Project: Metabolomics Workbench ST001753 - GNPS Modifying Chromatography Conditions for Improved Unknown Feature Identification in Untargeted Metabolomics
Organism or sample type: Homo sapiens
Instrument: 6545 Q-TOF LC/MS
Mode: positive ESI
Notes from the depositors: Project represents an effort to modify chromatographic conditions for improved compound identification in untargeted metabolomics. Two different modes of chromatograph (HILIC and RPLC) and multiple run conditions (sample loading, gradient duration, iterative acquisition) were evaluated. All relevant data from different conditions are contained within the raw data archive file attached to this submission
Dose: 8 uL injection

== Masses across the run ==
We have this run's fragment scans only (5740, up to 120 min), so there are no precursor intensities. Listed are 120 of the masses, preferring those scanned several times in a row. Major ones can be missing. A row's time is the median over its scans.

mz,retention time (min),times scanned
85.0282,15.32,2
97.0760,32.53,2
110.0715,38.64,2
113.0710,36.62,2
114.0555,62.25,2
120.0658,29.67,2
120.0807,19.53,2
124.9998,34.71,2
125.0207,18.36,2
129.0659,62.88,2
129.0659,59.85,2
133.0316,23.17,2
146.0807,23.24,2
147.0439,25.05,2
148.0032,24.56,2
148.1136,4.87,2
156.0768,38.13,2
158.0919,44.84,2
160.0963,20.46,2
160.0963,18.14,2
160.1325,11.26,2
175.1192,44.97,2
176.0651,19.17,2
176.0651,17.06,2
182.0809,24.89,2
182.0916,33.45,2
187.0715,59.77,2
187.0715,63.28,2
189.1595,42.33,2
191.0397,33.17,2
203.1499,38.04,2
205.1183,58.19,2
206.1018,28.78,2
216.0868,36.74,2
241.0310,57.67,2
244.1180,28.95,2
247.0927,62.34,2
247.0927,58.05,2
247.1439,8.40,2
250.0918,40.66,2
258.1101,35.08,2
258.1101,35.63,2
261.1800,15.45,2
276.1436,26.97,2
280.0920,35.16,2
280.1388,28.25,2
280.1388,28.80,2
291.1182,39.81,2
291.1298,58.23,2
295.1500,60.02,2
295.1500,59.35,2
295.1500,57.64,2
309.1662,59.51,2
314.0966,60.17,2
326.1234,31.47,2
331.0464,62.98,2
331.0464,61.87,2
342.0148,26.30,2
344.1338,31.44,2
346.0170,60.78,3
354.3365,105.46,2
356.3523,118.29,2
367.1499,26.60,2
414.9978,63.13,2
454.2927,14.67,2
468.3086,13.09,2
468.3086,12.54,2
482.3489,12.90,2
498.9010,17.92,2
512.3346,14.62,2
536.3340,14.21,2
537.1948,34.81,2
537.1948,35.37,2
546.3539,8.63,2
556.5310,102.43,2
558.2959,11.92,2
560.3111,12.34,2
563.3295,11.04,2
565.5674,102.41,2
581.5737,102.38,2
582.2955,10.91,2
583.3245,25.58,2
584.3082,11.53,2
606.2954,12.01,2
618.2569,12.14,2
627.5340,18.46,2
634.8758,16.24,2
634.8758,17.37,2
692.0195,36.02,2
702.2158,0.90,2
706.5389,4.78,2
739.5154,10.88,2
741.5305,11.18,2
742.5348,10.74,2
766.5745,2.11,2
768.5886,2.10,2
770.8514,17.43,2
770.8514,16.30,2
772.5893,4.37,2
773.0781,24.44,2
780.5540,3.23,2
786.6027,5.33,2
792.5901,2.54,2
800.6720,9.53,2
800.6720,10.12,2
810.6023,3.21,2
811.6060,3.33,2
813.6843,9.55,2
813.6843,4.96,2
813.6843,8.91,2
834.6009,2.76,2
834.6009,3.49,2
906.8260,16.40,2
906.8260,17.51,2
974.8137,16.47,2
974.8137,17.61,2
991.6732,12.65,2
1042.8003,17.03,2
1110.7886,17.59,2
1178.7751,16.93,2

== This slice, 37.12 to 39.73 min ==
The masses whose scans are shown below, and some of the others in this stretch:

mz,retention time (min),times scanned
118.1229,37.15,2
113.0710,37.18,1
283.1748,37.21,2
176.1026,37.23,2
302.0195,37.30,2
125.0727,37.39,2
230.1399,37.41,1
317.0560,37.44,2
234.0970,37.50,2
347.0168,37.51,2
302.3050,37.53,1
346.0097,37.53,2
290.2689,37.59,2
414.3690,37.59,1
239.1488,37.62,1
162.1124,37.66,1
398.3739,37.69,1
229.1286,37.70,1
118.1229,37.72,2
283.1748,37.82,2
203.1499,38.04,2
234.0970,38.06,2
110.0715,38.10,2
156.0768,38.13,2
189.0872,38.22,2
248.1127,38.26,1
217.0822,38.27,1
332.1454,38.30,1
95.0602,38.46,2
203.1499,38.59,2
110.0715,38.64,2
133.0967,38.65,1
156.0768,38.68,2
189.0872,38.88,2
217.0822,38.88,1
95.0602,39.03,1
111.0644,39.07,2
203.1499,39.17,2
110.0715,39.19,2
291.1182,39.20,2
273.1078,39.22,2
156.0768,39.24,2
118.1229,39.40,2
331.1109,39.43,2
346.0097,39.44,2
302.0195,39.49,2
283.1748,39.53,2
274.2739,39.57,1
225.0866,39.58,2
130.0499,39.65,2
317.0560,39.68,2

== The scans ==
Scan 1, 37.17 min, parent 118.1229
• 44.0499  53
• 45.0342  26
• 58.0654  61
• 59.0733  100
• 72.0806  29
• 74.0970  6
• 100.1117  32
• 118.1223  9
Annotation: [M+H]+ of C6H15NO, probably N,N-Diethylethanolamine, CCN(CC)CCO. Confidence 0.80. Likely class: Organonitrogen compounds.
Possible structures for C6H15NO [M+H]+ (probability):
  80% N,N-Diethylethanolamine, CCN(CC)CCO
  20% not listed
Peak assignments:
  44.0499 C2H6N+
  45.0342 C2H5O+
  58.0654 C3H8N+
  72.0806 C4H10N+
  74.0970 C4H12N+
  100.1117 C6H14N+
  118.1223 precursor

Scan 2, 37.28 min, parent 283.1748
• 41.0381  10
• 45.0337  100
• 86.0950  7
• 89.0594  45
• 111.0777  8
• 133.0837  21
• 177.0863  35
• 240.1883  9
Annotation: [M+H]+ of C12H26O7, probably Hexaethylene glycol, OCCOCCOCCOCCOCCOCCO. Confidence 0.81. Likely class: Organooxygen compounds. This scan alone may not settle the call.
Possible structures for C12H26O7 [M+H]+ (probability):
  81% Hexaethylene glycol, OCCOCCOCCOCCOCCOCCO
  19% not listed
Peak assignments:
  41.0381 C3H5+
  45.0337 C2H5O+
  89.0594 C4H9O2+ from *CCOCCO

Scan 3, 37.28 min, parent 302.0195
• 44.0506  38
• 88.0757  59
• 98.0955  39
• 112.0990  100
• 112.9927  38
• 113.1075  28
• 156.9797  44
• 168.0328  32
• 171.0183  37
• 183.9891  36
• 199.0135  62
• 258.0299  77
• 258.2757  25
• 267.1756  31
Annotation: Neutral losses: CO2 to 258.0299. Fragments with one fitting formula: 98.0955 C6H12N+, 88.0757 C4H10NO+. No formula scored well. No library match.

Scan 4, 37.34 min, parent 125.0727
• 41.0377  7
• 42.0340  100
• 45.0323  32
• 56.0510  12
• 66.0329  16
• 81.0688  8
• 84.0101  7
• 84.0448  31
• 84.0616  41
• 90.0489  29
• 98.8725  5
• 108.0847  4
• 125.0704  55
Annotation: Fragments with one fitting formula: 84.0448 C4H6NO+, 42.0340 C2H4N+. Commonly read as 84.0448 (glutamate or glutamine fragment), though other structures fit. No formula scored well. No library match.

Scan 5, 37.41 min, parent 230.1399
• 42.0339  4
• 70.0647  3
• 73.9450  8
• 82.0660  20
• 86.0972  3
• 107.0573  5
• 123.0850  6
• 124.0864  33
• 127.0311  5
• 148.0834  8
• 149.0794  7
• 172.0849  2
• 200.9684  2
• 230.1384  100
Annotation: Ion formula C12H16N5+; adduct and structure open. Confidence 0.98. Likely class: Diazines. This scan alone may not settle the call.
Peak assignments:
  42.0339 C2H4N+
  70.0647 C4H8N+
  82.0660 C5H8N+
  86.0972 C5H12N+
  124.0864 C6H10N3+
  230.1384 precursor

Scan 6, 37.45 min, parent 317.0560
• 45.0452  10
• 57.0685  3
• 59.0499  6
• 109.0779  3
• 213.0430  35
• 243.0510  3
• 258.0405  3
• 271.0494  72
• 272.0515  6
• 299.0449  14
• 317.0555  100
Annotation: Neutral losses: H2O to 299.0449, CH2O2 to 271.0494. Fragments with one fitting formula: 59.0499 C3H7O+. No formula scored well. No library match.

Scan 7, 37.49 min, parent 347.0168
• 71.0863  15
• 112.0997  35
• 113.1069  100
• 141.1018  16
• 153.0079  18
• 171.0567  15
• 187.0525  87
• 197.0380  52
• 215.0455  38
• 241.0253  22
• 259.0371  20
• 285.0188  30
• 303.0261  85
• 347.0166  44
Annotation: Neutral losses: CO2 to 303.0261. Fragments with one fitting formula: 113.1069 C6H13N2+, 71.0863 C5H11+. Tentative formulas, best first: C9H14N2NaO7P2+, score 0.11. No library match.

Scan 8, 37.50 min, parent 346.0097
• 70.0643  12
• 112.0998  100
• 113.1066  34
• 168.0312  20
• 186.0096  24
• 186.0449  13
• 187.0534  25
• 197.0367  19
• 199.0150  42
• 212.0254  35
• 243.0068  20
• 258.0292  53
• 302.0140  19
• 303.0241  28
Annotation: Fragments with one fitting formula: 113.1066 C6H13N2+, 70.0643 C4H8N+. No formula scored well. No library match.

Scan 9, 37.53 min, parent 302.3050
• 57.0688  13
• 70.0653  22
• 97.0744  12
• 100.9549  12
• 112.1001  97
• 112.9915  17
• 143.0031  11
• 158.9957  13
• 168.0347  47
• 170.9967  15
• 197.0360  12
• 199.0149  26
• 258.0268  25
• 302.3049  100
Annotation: C18H40NO2+; most likely C18H39NO2 as [M+H]+. No structure assigned. Much of the strong signal is not assigned to this ion.

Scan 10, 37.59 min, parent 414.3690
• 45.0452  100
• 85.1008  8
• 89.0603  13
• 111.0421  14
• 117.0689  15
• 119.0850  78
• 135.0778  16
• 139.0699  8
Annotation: Fragments with one fitting formula: 119.0850 C9H11+, 117.0689 C9H9+, 89.0603 C4H9O2+, 85.1008 C6H13+. Tentative formulas, best first: C23H48N3O3+, score 0.23. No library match.

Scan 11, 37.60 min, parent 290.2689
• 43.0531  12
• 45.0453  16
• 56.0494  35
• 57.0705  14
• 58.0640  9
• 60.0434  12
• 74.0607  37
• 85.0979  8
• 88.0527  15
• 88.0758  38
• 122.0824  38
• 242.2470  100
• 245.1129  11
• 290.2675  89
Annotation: Tentatively N,N-bis(2-hydroxyethyl)dodecan-1-amine oxide, CCCCCCCCCCCC[N+]([O-])(CCO)CCO or a related isomer (C16H35NO3, [M+H]+). Confidence 0.50. Likely class: Organonitrogen compounds. This scan alone may not settle the call.
Peak assignments:
  56.0494 C3H6N+
  57.0705 C4H9+
  60.0434 C2H6NO+
  74.0607 C3H8NO+
  88.0758 C4H10NO+
  242.2470 C15H32NO+
  290.2675 precursor

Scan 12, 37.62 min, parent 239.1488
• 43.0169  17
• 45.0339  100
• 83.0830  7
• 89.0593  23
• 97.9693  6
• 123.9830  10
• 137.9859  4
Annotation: Tentatively pentaethylene glycol, OCCOCCOCCOCCOCCO (C10H22O6, [M+H]+). Confidence 0.50.
Possible structures for C10H22O6 [M+H]+ (probability):
  50% pentaethylene glycol, OCCOCCOCCOCCOCCO
  50% not listed
Peak assignments:
  43.0169 C2H3O+
  45.0339 C2H5O+
  89.0593 C4H9O2+

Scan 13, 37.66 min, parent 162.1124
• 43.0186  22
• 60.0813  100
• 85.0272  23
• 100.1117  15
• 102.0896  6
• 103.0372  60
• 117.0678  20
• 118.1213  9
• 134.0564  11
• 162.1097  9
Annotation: Ion formula C7H16NO3+; adduct and structure open. This scan alone may not settle the call. Confidence 0.98.
Peak assignments:
  43.0186 C2H3O+
  60.0813 C3H10N+
  100.1117 C6H14N+

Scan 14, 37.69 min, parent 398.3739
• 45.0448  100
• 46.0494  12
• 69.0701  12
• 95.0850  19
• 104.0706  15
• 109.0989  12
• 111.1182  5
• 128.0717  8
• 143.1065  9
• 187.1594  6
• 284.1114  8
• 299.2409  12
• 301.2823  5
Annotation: Fragments with one fitting formula: 104.0706 C4H10NO2+, 95.0850 C7H11+, 69.0701 C5H9+. Tentative formulas, best first: C23H48N3O2+, score 0.23. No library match.

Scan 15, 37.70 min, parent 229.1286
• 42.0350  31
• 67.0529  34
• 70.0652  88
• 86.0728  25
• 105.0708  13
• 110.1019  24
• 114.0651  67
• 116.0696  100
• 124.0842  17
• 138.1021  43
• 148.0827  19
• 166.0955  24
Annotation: Tentative composition C9H17N4O3+. This scan alone may not settle the call. Confidence 0.74.
Peak assignments:
  70.0652 C4H8N+
  114.0651 C4H8N3O+
  116.0696 C5H10NO2+
  138.1021 C7H12N3+

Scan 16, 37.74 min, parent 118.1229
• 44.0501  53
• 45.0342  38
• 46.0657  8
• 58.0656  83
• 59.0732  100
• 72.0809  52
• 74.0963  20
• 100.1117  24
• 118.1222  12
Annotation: [M+H]+ of C6H15NO, probably N,N-Diethylethanolamine, CCN(CC)CCO. Confidence 0.80. Likely class: Organonitrogen compounds.
Possible structures for C6H15NO [M+H]+ (probability):
  80% N,N-Diethylethanolamine, CCN(CC)CCO
  20% not listed
Peak assignments:
  44.0501 C2H6N+
  45.0342 C2H5O+
  46.0657 C2H8N+
  58.0656 C3H8N+
  72.0809 C4H10N+
  74.0963 C4H12N+
  100.1117 C6H14N+
  118.1222 precursor

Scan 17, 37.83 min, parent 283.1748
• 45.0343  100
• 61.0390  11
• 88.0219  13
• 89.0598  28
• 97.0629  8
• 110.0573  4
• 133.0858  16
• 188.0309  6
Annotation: Tentative formulas, best first: C12H27O7+, score 0.64. The first would be C12H26O7 as [M+H]+. Assuming C12H27O7+: peaks explained: 133.0858 C6H13O3+, 89.0598 C4H9O2+, 45.0343 C2H5O+. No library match.

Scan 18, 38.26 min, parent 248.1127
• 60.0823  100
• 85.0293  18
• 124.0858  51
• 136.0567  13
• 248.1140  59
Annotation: Tentative composition C10H18NO6+. Much of the strong signal is not assigned to this ion.

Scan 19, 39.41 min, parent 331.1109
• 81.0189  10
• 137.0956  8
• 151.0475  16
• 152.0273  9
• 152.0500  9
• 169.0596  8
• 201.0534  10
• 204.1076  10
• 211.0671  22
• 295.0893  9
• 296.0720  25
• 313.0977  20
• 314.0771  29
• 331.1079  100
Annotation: Neutral losses: 2 H2O to 295.0893, C6H12O6 to 151.0475. Fragments with one fitting formula: 169.0596 C7H9N2O3+, 152.0500 C11H6N+. No formula scored well. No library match.

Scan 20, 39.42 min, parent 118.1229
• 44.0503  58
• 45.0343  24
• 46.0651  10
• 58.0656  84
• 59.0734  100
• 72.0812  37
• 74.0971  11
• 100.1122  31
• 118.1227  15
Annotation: [M+H]+ of C6H15NO, probably N,N-Diethylethanolamine, CCN(CC)CCO. Confidence 0.80. Likely class: Organonitrogen compounds.
Possible structures for C6H15NO [M+H]+ (probability):
  80% N,N-Diethylethanolamine, CCN(CC)CCO
  20% not listed
Peak assignments:
  44.0503 C2H6N+
  45.0343 C2H5O+
  46.0651 C2H8N+
  58.0656 C3H8N+
  72.0812 C4H10N+
  74.0971 C4H12N+
  100.1122 C6H14N+
  118.1227 precursor

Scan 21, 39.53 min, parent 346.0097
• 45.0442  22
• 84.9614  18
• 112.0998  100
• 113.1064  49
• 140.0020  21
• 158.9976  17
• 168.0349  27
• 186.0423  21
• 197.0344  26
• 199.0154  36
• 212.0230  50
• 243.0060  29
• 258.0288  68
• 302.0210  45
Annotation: Fragments with one fitting formula: 113.1064 C6H13N2+. No formula scored well. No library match.

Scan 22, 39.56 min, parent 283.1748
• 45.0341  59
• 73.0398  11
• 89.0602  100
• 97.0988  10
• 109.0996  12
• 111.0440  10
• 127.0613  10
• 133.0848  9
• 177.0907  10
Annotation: Tentatively Hexaethylene glycol, OCCOCCOCCOCCOCCOCCO (C12H26O7, [M+H]+). Confidence 0.67. Likely class: Organooxygen compounds.
Possible structures for C12H26O7 [M+H]+ (probability):
  67% Hexaethylene glycol, OCCOCCOCCOCCOCCOCCO
  33% not listed
Peak assignments:
  45.0341 C2H5O+
  89.0602 C4H9O2+
  111.0440 C6H7O2+
  133.0848 C6H13O3+

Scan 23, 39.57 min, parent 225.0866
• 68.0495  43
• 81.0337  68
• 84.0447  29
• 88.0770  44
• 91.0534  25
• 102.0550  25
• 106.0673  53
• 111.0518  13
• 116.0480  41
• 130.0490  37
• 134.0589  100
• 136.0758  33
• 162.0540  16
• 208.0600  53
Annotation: Tentative composition C10H13N2O4+. Confidence 0.79.
Peak assignments:
  68.0495 C4H6N+
  81.0337 C5H5O+
  84.0447 C4H6NO+
  91.0534 C7H7+
  102.0550 C4H8NO2+
  130.0490 C5H8NO3+
  134.0589 C8H8NO+
  136.0758 C8H10NO+
  162.0540 C9H8NO2+
  208.0600 C10H10NO4+

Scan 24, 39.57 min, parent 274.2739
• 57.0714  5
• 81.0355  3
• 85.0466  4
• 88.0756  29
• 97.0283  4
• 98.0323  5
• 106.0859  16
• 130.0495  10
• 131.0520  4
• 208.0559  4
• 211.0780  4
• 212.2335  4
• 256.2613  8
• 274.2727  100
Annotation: Tentatively Lauryldiethanolamine, CCCCCCCCCCCCN(CCO)CCO or a related isomer (C16H35NO2, [M+H]+).

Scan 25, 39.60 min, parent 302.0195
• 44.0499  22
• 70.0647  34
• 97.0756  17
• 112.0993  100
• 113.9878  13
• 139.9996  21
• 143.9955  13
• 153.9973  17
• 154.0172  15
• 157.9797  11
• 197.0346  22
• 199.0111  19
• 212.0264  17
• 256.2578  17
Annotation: Fragments with one fitting formula: 97.0756 C5H9N2+, 70.0647 C4H8N+, 44.0499 C2H6N+. Commonly read as 70.0647 (proline immonium), though other structures fit. No formula scored well. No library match.

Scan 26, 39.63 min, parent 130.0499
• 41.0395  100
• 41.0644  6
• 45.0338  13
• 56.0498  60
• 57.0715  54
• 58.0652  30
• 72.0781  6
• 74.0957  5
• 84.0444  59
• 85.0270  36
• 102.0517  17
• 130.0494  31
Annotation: Ion formula C5H8NO3+; adduct and structure open. This scan alone may not settle the call. Confidence 0.98.
Peak assignments:
  41.0395 C3H5+
  45.0338 C2H5O+
  56.0498 C3H6N+
  58.0652 C3H8N+
  84.0444 C4H6NO+
  130.0494 precursor

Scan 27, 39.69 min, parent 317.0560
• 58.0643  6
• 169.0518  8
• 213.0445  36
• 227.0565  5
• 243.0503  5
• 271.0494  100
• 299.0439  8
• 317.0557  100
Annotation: Neutral losses: CH2O2 to 271.0494. Fragments with one fitting formula: 58.0643 C3H8N+. No formula scored well. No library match.

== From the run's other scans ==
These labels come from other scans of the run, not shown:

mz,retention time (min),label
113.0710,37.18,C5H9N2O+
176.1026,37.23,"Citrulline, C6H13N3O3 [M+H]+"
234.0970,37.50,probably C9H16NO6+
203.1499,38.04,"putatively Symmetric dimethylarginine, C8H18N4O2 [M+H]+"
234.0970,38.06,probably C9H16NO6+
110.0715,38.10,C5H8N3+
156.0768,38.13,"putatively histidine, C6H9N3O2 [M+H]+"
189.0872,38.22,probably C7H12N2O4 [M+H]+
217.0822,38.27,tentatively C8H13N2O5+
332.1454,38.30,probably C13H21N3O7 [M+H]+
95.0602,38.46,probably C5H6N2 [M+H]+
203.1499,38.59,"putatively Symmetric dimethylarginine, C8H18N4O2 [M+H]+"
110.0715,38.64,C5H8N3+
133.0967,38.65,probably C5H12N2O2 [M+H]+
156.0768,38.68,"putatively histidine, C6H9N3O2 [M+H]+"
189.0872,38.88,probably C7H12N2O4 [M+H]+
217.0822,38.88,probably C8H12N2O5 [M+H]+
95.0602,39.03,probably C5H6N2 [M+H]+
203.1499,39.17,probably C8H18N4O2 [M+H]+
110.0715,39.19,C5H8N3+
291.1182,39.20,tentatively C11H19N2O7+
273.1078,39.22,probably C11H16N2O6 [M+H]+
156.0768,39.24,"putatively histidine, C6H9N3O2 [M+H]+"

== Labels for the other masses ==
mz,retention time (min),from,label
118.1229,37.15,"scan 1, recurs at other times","likely N,N-Diethylethanolamine, C6H15NO [M+H]+, usually a lab contaminant (perhaps background, or a peak's tail)"
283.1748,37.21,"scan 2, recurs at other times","likely Hexaethylene glycol, C12H26O7 [M+H]+, usually a lab contaminant (perhaps background, or a peak's tail)"
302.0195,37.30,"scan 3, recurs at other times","not assigned (perhaps background, or a peak's tail)"
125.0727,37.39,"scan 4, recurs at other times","not assigned (perhaps background, or a peak's tail)"
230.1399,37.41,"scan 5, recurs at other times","probably C12H16N5+ (perhaps background, or a peak's tail)"
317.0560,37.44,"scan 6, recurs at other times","not assigned (perhaps background, or a peak's tail)"
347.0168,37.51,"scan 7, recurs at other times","not assigned (perhaps background, or a peak's tail)"
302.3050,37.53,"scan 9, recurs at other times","probably C18H39NO2 [M+H]+ (the spectrum may be mixed) (perhaps background, or a peak's tail)"
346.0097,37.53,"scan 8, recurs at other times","not assigned (perhaps background, or a peak's tail)"
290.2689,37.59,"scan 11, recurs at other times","tentatively N,N-bis(2-hydroxyethyl)dodecan-1-amine oxide or an isomer, C16H35NO3 [M+H]+, usually a lab contaminant (perhaps background, or a peak's tail)"
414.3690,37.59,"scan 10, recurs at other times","not assigned (perhaps background, or a peak's tail)"
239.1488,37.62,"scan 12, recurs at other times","tentatively pentaethylene glycol, C10H22O6 [M+H]+, usually a lab contaminant (perhaps background, or a peak's tail)"
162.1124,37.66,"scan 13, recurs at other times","probably C7H16NO3+ (perhaps background, or a peak's tail)"
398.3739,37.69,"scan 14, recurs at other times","not assigned (perhaps background, or a peak's tail)"
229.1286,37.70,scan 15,tentatively C9H17N4O3+
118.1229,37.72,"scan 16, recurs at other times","likely N,N-Diethylethanolamine, C6H15NO [M+H]+, usually a lab contaminant (perhaps background, or a peak's tail)"
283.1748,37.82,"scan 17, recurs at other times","not assigned (perhaps background, or a peak's tail)"
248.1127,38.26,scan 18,tentatively C10H18NO6+ (the spectrum may be mixed)
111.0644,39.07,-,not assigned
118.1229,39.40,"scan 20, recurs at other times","likely N,N-Diethylethanolamine, C6H15NO [M+H]+, usually a lab contaminant (perhaps background, or a peak's tail)"
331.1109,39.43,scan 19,not assigned
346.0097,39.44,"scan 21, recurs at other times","not assigned (perhaps background, or a peak's tail)"
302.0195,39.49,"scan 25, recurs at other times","not assigned (perhaps background, or a peak's tail)"
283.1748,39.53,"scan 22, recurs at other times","tentatively Hexaethylene glycol, C12H26O7 [M+H]+, usually a lab contaminant (perhaps background, or a peak's tail)"
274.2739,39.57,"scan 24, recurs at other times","tentatively Lauryldiethanolamine or an isomer, C16H35NO2 [M+H]+, usually a lab contaminant (perhaps background, or a peak's tail)"
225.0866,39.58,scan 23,tentatively C10H13N2O4+
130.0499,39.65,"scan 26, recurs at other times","probably C5H8NO3+ (perhaps background, or a peak's tail)"
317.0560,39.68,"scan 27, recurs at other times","not assigned (perhaps background, or a peak's tail)"